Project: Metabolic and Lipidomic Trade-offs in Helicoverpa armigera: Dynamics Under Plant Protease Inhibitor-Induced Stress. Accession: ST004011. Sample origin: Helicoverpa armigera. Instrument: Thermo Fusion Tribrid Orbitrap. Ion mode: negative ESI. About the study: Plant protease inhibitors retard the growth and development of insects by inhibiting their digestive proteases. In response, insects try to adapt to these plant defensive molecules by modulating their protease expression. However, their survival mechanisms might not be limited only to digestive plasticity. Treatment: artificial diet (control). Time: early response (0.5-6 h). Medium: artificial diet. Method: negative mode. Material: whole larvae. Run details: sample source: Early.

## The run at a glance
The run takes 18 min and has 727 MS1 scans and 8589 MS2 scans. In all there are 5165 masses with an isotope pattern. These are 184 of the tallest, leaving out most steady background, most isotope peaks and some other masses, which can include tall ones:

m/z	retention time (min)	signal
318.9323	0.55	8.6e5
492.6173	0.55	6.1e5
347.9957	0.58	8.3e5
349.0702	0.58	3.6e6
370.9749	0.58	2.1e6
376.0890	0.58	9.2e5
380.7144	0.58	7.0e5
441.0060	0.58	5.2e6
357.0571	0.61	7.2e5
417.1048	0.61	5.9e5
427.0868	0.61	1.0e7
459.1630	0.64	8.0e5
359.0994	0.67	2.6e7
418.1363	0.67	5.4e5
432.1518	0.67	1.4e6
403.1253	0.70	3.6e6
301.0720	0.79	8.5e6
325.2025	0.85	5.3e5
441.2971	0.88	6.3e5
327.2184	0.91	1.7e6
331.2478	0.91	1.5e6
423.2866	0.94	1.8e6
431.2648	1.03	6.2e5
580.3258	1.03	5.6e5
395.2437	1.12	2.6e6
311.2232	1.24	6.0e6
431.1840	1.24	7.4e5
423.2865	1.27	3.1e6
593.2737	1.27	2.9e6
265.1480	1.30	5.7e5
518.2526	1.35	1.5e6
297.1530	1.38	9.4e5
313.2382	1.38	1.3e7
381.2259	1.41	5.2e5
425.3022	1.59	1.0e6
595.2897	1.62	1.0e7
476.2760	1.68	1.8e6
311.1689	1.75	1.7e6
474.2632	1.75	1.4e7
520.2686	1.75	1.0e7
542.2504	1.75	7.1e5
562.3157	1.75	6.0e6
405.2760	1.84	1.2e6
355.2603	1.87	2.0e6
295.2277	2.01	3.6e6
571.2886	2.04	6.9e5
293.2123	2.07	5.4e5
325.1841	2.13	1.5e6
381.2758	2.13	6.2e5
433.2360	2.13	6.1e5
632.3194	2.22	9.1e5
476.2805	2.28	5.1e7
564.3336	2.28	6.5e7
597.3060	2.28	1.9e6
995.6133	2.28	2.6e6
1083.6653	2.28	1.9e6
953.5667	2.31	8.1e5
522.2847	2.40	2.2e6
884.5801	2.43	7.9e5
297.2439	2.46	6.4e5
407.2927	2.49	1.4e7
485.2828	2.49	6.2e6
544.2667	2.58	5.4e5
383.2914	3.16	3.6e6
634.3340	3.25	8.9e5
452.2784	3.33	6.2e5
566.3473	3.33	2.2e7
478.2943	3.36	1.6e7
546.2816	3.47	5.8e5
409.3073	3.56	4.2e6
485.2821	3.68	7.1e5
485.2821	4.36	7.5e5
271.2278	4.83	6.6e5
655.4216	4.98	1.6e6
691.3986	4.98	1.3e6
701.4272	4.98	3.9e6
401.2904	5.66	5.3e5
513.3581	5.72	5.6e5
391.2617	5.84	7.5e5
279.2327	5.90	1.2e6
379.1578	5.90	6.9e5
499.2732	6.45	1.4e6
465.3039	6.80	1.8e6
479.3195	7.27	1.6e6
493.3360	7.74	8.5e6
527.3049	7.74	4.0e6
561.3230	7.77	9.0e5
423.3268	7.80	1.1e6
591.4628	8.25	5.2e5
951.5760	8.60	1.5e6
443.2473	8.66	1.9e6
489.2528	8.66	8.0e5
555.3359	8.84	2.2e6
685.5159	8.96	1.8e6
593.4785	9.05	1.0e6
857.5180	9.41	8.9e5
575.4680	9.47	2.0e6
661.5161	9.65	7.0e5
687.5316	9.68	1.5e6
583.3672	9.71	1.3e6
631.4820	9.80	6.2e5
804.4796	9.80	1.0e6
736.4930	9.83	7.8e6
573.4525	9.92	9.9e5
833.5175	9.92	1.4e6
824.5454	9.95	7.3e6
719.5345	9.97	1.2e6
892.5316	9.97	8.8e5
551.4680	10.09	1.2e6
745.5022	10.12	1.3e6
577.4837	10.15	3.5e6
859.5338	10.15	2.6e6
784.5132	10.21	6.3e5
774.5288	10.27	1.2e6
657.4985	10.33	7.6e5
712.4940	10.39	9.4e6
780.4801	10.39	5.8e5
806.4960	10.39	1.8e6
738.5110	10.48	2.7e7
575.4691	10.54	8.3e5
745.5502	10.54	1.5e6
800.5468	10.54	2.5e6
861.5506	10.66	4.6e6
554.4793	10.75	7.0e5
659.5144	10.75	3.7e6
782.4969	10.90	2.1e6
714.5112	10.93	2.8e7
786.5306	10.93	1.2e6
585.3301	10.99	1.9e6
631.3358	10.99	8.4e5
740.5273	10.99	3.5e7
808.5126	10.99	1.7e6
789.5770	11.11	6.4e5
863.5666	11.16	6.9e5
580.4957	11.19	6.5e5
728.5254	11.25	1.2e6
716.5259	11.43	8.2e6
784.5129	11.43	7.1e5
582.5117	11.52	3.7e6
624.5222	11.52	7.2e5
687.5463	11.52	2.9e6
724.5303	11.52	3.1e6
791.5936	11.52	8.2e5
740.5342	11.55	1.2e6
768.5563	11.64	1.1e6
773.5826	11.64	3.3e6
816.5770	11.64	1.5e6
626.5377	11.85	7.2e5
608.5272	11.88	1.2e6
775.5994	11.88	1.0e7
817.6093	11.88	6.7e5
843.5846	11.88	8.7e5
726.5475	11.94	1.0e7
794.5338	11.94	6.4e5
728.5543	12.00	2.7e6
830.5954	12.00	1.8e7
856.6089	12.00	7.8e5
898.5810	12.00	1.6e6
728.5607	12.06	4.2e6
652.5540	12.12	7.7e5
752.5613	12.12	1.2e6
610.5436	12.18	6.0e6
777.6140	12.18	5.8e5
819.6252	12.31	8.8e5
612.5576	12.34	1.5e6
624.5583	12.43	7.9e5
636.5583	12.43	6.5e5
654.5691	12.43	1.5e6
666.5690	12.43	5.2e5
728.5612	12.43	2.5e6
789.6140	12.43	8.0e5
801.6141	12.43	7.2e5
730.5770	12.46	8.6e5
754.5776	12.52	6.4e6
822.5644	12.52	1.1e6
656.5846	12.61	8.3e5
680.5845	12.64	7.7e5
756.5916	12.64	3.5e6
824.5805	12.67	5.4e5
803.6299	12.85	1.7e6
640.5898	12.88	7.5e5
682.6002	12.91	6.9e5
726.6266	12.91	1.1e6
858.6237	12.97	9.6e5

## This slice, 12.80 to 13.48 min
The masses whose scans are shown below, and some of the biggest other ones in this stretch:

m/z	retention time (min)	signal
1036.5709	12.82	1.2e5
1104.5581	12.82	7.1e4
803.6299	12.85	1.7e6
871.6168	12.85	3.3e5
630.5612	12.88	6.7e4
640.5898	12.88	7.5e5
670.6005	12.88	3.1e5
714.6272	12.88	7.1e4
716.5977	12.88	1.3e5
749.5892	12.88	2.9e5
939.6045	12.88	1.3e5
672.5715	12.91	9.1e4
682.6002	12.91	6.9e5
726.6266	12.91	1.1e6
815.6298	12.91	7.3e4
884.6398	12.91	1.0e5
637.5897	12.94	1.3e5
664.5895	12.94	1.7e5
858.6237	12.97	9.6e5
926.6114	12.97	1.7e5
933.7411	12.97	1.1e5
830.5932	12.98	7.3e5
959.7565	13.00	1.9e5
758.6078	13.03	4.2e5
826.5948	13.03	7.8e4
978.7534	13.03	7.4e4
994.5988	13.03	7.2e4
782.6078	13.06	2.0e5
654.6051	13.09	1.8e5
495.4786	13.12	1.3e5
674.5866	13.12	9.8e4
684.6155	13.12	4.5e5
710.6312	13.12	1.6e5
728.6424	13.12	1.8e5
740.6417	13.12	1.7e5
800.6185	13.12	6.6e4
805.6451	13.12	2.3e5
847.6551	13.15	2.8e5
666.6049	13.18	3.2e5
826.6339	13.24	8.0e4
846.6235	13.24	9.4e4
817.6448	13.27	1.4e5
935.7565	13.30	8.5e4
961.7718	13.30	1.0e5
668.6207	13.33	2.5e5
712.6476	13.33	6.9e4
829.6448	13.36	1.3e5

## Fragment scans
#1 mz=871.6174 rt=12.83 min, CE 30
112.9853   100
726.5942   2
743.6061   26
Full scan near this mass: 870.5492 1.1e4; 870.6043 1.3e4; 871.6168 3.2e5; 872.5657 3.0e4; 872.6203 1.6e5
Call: The ion is C45H89N2NaO10P-. This ion alone may not settle the call. Confidence 0.94.
Annotated peaks:
- 112.9853 C2H2NaO4-

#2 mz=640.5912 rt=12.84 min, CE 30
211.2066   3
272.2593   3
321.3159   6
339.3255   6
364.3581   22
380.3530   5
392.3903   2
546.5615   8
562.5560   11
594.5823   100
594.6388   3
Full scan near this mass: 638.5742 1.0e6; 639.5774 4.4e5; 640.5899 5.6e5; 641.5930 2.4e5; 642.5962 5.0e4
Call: The ion is C39H78NO5-. Confidence 1.00. Class: Sphingolipids.
Annotated peaks:
- 321.3159 C22H41O-
- 339.3255 C22H43O2-
- 364.3581 C24H46NO-
- 380.3530 C24H46NO2-
- 546.5615 C37H72NO- (C2H6O4 lost)
- 562.5560 C37H72NO2- (C2H6O3 lost)
- 594.5823 C38H76NO3- (CH2O2 lost)

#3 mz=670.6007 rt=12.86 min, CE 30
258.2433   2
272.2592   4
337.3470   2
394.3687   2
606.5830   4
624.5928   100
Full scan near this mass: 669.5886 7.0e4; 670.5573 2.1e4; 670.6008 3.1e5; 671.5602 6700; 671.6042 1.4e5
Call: The ion is C40H80NO6-. Confidence 1.00. Class: Sphingolipids.
Annotated peaks:
- 272.2592 C16H34NO2-
- 624.5928 C39H78NO4- (CH2O2 lost)

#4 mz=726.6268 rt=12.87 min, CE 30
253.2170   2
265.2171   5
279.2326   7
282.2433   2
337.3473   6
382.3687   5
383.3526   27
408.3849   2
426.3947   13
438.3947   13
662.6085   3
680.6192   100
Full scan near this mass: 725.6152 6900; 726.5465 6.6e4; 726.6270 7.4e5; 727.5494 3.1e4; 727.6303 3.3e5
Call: The ion is C43H84NO7-. Confidence 1.00. Class: Sphingolipids.
Annotated peaks:
- 265.2171 C17H29O2-
- 279.2326 C18H31O2-
- 337.3473 C23H45O-
- 382.3687 C24H48NO2-
- 383.3526 C24H47O3-
- 426.3947 C26H52NO3-
- 438.3947 C27H52NO3-
- 680.6192 C42H82NO5- (CH2O2 lost)

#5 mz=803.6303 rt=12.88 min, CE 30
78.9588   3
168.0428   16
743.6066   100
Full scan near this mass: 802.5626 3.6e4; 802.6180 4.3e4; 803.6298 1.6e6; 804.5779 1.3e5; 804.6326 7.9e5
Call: Lipid SM 38:1;O2 (C43H87N2O6P, [M+HCOO]-); chains and positions are not fixed. Confidence 0.99.
Annotated peaks:
- 168.0428 C4H11NO4P-
- 743.6066 C42H84N2O6P- (C2H4O2 lost)

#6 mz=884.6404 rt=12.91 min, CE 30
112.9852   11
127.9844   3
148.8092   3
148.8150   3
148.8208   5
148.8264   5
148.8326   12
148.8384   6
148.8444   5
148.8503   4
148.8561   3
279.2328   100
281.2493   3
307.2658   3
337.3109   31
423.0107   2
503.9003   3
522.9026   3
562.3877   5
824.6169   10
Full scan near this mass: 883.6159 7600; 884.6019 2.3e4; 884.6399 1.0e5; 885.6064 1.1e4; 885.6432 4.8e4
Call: Level 3: PC 18:2_22:1 | C48H90NO8P | [M+HCOO]-.
Annotated peaks:
- 279.2328 C18H31O2-
- 337.3109 C22H41O2-
- 562.3877 C29H57NO7P-
- 824.6169 C47H87NO8P- (C2H4O2 lost)

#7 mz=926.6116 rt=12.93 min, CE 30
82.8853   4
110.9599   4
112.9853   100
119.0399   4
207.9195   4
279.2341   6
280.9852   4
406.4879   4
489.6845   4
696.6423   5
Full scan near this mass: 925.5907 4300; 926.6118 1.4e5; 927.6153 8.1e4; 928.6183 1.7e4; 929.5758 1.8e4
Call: The ion is C48H90NNaO12P-. This ion alone may not settle the call. Confidence 0.98.
Annotated peaks:
- 112.9853 C2H2NaO4-

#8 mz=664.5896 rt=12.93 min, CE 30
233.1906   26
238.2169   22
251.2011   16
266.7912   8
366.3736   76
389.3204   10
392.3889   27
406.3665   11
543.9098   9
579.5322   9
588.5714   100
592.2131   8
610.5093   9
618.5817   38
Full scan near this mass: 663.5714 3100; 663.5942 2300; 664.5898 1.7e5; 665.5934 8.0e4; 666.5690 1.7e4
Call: The ion is C41H78NO5-. Confidence 0.99.
Annotated peaks:
- 233.1906 C16H25O-
- 238.2169 C15H28NO-
- 251.2011 C16H27O2-
- 366.3736 C24H48NO-
- 392.3889 C26H50NO-
- 588.5714 C39H74NO2- (C2H4O3 lost)
- 618.5817 C40H76NO3- (CH2O2 lost)

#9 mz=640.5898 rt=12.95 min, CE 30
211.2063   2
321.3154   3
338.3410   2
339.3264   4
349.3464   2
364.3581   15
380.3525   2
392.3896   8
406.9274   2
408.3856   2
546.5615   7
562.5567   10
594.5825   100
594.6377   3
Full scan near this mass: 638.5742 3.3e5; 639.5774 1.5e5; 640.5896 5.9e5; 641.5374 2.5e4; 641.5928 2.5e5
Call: The ion is C39H78NO5-. Confidence 1.00. Class: Sphingolipids.
Annotated peaks:
- 339.3264 C22H43O2-
- 364.3581 C24H46NO-
- 392.3896 C26H50NO-
- 546.5615 C37H72NO- (C2H6O4 lost)
- 562.5567 C37H72NO2- (C2H6O3 lost)
- 594.5825 C38H76NO3- (CH2O2 lost)

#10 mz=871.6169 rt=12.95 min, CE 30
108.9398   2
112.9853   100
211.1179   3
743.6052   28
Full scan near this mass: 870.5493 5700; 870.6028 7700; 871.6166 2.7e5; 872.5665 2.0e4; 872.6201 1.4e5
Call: Elutes with scan 5, and the two masses fit one molecule, C43H87N2O6P, as [M+HCOO]- there and [M+HCOO+HCOONa]- here. The ion is then C45H89N2NaO10P-.
Annotated peaks:
- 112.9853 C2H2NaO4-

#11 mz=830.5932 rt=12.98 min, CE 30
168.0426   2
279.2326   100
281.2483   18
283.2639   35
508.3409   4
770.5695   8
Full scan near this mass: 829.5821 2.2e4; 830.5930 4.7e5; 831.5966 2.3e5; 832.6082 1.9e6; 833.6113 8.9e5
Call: Fragments are those of a phosphatidylcholine. Mass fits PC 36:2, C44H84NO8P, as [M+HCOO]-.
Annotated peaks:
- 279.2326 C18H31O2-
- 281.2483 C18H33O2-
- 283.2639 C18H35O2-
- 508.3409 C25H51NO7P-
- 770.5695 C43H81NO8P- (C2H4O2 lost)

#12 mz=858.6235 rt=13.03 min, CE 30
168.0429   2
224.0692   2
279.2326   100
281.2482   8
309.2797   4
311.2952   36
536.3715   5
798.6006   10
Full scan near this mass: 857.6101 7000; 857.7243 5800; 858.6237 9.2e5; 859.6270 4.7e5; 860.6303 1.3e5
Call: Level 3: PC 18:2_20:0 | C46H88NO8P | [M+HCOO]-.
Annotated peaks:
- 279.2326 C18H31O2-
- 281.2482 C18H33O2-
- 311.2952 C20H39O2-
- 536.3715 C27H55NO7P-
- 798.6006 C45H85NO8P- (C2H4O2 lost)

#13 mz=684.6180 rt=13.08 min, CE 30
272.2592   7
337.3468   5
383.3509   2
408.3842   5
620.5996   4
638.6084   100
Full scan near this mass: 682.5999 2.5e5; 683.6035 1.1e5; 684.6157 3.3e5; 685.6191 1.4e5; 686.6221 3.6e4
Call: The ion is C41H82NO6-. Confidence 1.00.
Annotated peaks:
- 272.2592 C16H34NO2-
- 337.3468 C23H45O-
- 408.3842 C26H50NO2-
- 638.6084 C40H80NO4- (CH2O2 lost)

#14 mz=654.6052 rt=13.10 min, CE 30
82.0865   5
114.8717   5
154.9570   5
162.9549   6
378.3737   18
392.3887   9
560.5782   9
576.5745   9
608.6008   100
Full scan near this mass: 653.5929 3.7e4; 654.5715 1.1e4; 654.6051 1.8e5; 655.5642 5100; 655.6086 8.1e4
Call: The ion is C40H80NO5-. Confidence 1.00. Class: Sphingolipids.
Annotated peaks:
- 378.3737 C25H48NO-
- 392.3887 C26H50NO-
- 560.5782 C38H74NO- (C2H6O4 lost)
- 576.5745 C38H74NO2- (C2H6O3 lost)
- 608.6008 C39H78NO3- (CH2O2 lost)

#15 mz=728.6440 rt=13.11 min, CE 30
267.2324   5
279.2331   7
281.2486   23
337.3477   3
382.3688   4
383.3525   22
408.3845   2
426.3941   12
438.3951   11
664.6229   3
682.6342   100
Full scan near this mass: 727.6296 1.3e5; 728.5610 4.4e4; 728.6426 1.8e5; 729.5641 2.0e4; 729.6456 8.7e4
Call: C43H86NO7-; most likely C42H85NO5 as [M+HCOO]-. No structure assigned. Confidence 0.96. Class: Sphingolipids.
Annotated peaks:
- 267.2324 C17H31O2-
- 279.2331 C18H31O2-
- 281.2486 C18H33O2-
- 382.3688 C24H48NO2-
- 383.3525 C24H47O3-
- 426.3941 C26H52NO3-
- 438.3951 C27H52NO3-
- 682.6342 C42H84NO5- (CH2O2 lost)

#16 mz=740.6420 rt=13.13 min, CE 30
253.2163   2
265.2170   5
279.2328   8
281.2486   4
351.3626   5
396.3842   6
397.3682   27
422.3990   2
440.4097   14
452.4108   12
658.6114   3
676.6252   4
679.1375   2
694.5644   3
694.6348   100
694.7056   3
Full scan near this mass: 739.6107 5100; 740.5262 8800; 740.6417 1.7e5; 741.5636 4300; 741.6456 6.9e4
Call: The ion is C44H86NO7-. Confidence 1.00. Class: Sphingolipids.
Annotated peaks:
- 265.2170 C17H29O2-
- 279.2328 C18H31O2-
- 281.2486 C18H33O2-
- 351.3626 C24H47O-
- 396.3842 C25H50NO2-
- 397.3682 C25H49O3-
- 440.4097 C27H54NO3-
- 452.4108 C28H54NO3-
- 694.6348 C43H84NO5- (CH2O2 lost)

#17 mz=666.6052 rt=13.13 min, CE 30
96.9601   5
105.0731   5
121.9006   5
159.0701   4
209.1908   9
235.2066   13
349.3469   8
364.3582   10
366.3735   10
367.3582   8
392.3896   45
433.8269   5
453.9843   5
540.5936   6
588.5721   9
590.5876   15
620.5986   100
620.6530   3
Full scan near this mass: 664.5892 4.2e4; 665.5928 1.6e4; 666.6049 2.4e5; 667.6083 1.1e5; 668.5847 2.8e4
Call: The ion is C41H80NO5-. Confidence 1.00. Class: Sphingolipids.
Annotated peaks:
- 209.1908 C14H25O-
- 235.2066 C16H27O-
- 349.3469 C24H45O-
- 364.3582 C24H46NO-
- 366.3735 C24H48NO-
- 367.3582 C24H47O2-
- 392.3896 C26H50NO-
- 588.5721 C39H74NO2- (C2H6O3 lost)
- 590.5876 C39H76NO2- (C2H4O3 lost)
- 620.5986 C40H78NO3- (CH2O2 lost)

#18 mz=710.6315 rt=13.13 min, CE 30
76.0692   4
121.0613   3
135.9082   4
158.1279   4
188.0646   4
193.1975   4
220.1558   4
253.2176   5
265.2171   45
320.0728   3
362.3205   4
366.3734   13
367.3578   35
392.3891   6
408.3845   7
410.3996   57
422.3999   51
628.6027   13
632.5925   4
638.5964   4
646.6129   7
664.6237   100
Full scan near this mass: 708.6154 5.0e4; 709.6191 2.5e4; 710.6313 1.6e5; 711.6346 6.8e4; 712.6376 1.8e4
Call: The ion is C43H84NO6-. Confidence 1.00. Class: Sphingolipids.
Annotated peaks:
- 253.2176 C16H29O2-
- 265.2171 C17H29O2-
- 366.3734 C24H48NO-
- 367.3578 C24H47O2-
- 392.3891 C26H50NO-
- 408.3845 C26H50NO2-
- 410.3996 C26H52NO2-
- 422.3999 C27H52NO2-
- 628.6027 C42H78NO2-
- 646.6129 C42H80NO3- (CH2O2 + H2O lost)
- 664.6237 C42H82NO4- (CH2O2 lost)

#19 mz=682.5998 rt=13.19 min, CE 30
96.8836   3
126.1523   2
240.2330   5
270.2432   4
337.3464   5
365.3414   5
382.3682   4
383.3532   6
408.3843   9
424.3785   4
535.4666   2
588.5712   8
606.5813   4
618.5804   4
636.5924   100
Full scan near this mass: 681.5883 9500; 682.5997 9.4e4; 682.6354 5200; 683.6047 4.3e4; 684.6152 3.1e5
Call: The ion is C41H80NO6-. Confidence 1.00.
Annotated peaks:
- 240.2330 C15H30NO-
- 337.3464 C23H45O-
- 365.3414 C24H45O2-
- 383.3532 C24H47O3-
- 408.3843 C26H50NO2-
- 424.3785 C26H50NO3-
- 588.5712 C39H74NO2- (C2H6O4 lost)
- 618.5804 C40H76NO3- (CH2O2 + H2O lost)
- 636.5924 C40H78NO4- (CH2O2 lost)

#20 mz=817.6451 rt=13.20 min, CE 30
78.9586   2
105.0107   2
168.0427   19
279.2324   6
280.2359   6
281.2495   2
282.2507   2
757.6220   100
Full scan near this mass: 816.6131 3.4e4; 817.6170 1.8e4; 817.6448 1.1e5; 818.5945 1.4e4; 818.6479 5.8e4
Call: Level 3: SM 39:1;O2 | C44H89N2O6P | [M+HCOO]-.
Annotated peaks:
- 168.0427 C4H11NO4P-
- 279.2324 C18H31O2-
- 757.6220 C43H86N2O6P- (C2H4O2 lost)

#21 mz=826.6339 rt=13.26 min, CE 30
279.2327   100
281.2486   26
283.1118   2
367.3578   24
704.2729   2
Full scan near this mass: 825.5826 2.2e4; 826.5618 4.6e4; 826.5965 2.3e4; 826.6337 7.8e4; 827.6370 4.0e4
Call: [M-H]- of PE 18:2_24:0, C47H90NO8P (rule-based lipid annotation). Chain lengths come from the fragments; sn-positions and double-bond positions are open.
Annotated peaks:
- 279.2327 C18H31O2-
- 281.2486 C18H33O2-
- 367.3578 C24H47O2-

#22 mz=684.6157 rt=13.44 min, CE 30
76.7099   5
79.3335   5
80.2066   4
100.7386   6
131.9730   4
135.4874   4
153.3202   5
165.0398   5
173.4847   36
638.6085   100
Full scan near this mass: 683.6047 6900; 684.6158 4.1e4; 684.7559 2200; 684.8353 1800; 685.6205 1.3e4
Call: The ion is C41H82NO6-. Confidence 0.97.
Annotated peaks:
- 165.0398 C5H9O6-
- 638.6085 C40H80NO4- (CH2O2 lost)

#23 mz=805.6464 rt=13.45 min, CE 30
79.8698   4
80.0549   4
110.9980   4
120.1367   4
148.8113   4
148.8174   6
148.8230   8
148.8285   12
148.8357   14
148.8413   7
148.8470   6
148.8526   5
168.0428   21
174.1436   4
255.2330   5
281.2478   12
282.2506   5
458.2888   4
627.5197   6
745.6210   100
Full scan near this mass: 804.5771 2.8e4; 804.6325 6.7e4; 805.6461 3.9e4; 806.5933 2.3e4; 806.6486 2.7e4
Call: sphingomyelin; SM 38:0;O2; C43H89N2O6P; [M+HCOO]-. Sum composition; the individual chains are not resolved.
Annotated peaks:
- 168.0428 C4H11NO4P-
- 255.2330 C16H31O2-
- 281.2478 C18H33O2-
- 458.2888 C20H45NO8P-
- 745.6210 C42H86N2O6P- (C2H4O2 lost)

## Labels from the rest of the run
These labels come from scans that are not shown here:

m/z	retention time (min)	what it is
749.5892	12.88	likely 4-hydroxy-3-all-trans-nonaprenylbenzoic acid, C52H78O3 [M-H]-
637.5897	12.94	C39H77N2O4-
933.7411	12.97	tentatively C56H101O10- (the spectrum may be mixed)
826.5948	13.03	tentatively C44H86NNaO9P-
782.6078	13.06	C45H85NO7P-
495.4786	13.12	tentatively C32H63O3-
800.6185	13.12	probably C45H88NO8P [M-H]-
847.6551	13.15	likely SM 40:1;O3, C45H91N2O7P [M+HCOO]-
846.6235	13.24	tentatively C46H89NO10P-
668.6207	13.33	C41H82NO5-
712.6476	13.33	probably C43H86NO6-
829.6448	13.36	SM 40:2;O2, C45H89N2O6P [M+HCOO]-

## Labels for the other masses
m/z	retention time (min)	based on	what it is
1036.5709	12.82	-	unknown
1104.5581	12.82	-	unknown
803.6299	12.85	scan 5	SM 38:1;O2, C43H87N2O6P [M+HCOO]-
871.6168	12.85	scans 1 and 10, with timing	probably [M+HCOO+HCOONa]- of the molecule that gives 803.6299 (SM 38:1;O2)
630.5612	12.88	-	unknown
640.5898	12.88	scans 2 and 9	C39H78NO5-
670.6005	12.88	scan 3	C40H80NO6-
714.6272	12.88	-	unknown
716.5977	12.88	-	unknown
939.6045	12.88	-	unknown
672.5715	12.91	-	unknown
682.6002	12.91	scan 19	C41H80NO6-
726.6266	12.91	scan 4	C43H84NO7-
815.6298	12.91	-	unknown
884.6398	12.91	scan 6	PC 18:2_22:1, C48H90NO8P [M+HCOO]-
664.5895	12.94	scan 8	C41H78NO5-
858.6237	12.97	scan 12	PC 18:2_20:0, C46H88NO8P [M+HCOO]-
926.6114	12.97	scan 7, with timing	probably [M+HCOO+HCOONa]- of the molecule that gives 858.6237 (PC 18:2_20:0)
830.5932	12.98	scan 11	PC 36:2, C44H84NO8P [M+HCOO]-
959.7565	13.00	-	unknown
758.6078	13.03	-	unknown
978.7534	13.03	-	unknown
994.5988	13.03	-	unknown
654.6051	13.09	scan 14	C40H80NO5-
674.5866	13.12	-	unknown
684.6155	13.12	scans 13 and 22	C41H82NO6-
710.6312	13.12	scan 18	C43H84NO6-
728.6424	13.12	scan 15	probably C42H85NO5 [M+HCOO]-
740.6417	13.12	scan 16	C44H86NO7-
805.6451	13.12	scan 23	SM 38:0;O2, C43H89N2O6P [M+HCOO]-
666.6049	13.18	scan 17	C41H80NO5-
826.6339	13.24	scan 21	PE 18:2_24:0, C47H90NO8P [M-H]-
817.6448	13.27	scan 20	SM 39:1;O2, C44H89N2O6P [M+HCOO]-
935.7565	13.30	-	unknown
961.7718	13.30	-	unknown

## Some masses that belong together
- At 12.85 min, 2 masses probably come from one molecule, SM 38:1;O2 (C43H87N2O6P): 803.6299 [M+HCOO]- and 871.6168 [M+HCOO+HCOONa]-.
- At 12.97 min, 2 masses probably come from one molecule, PC 18:2_20:0 (C46H88NO8P): 858.6237 [M+HCOO]- and 926.6114 [M+HCOO+HCOONa]-.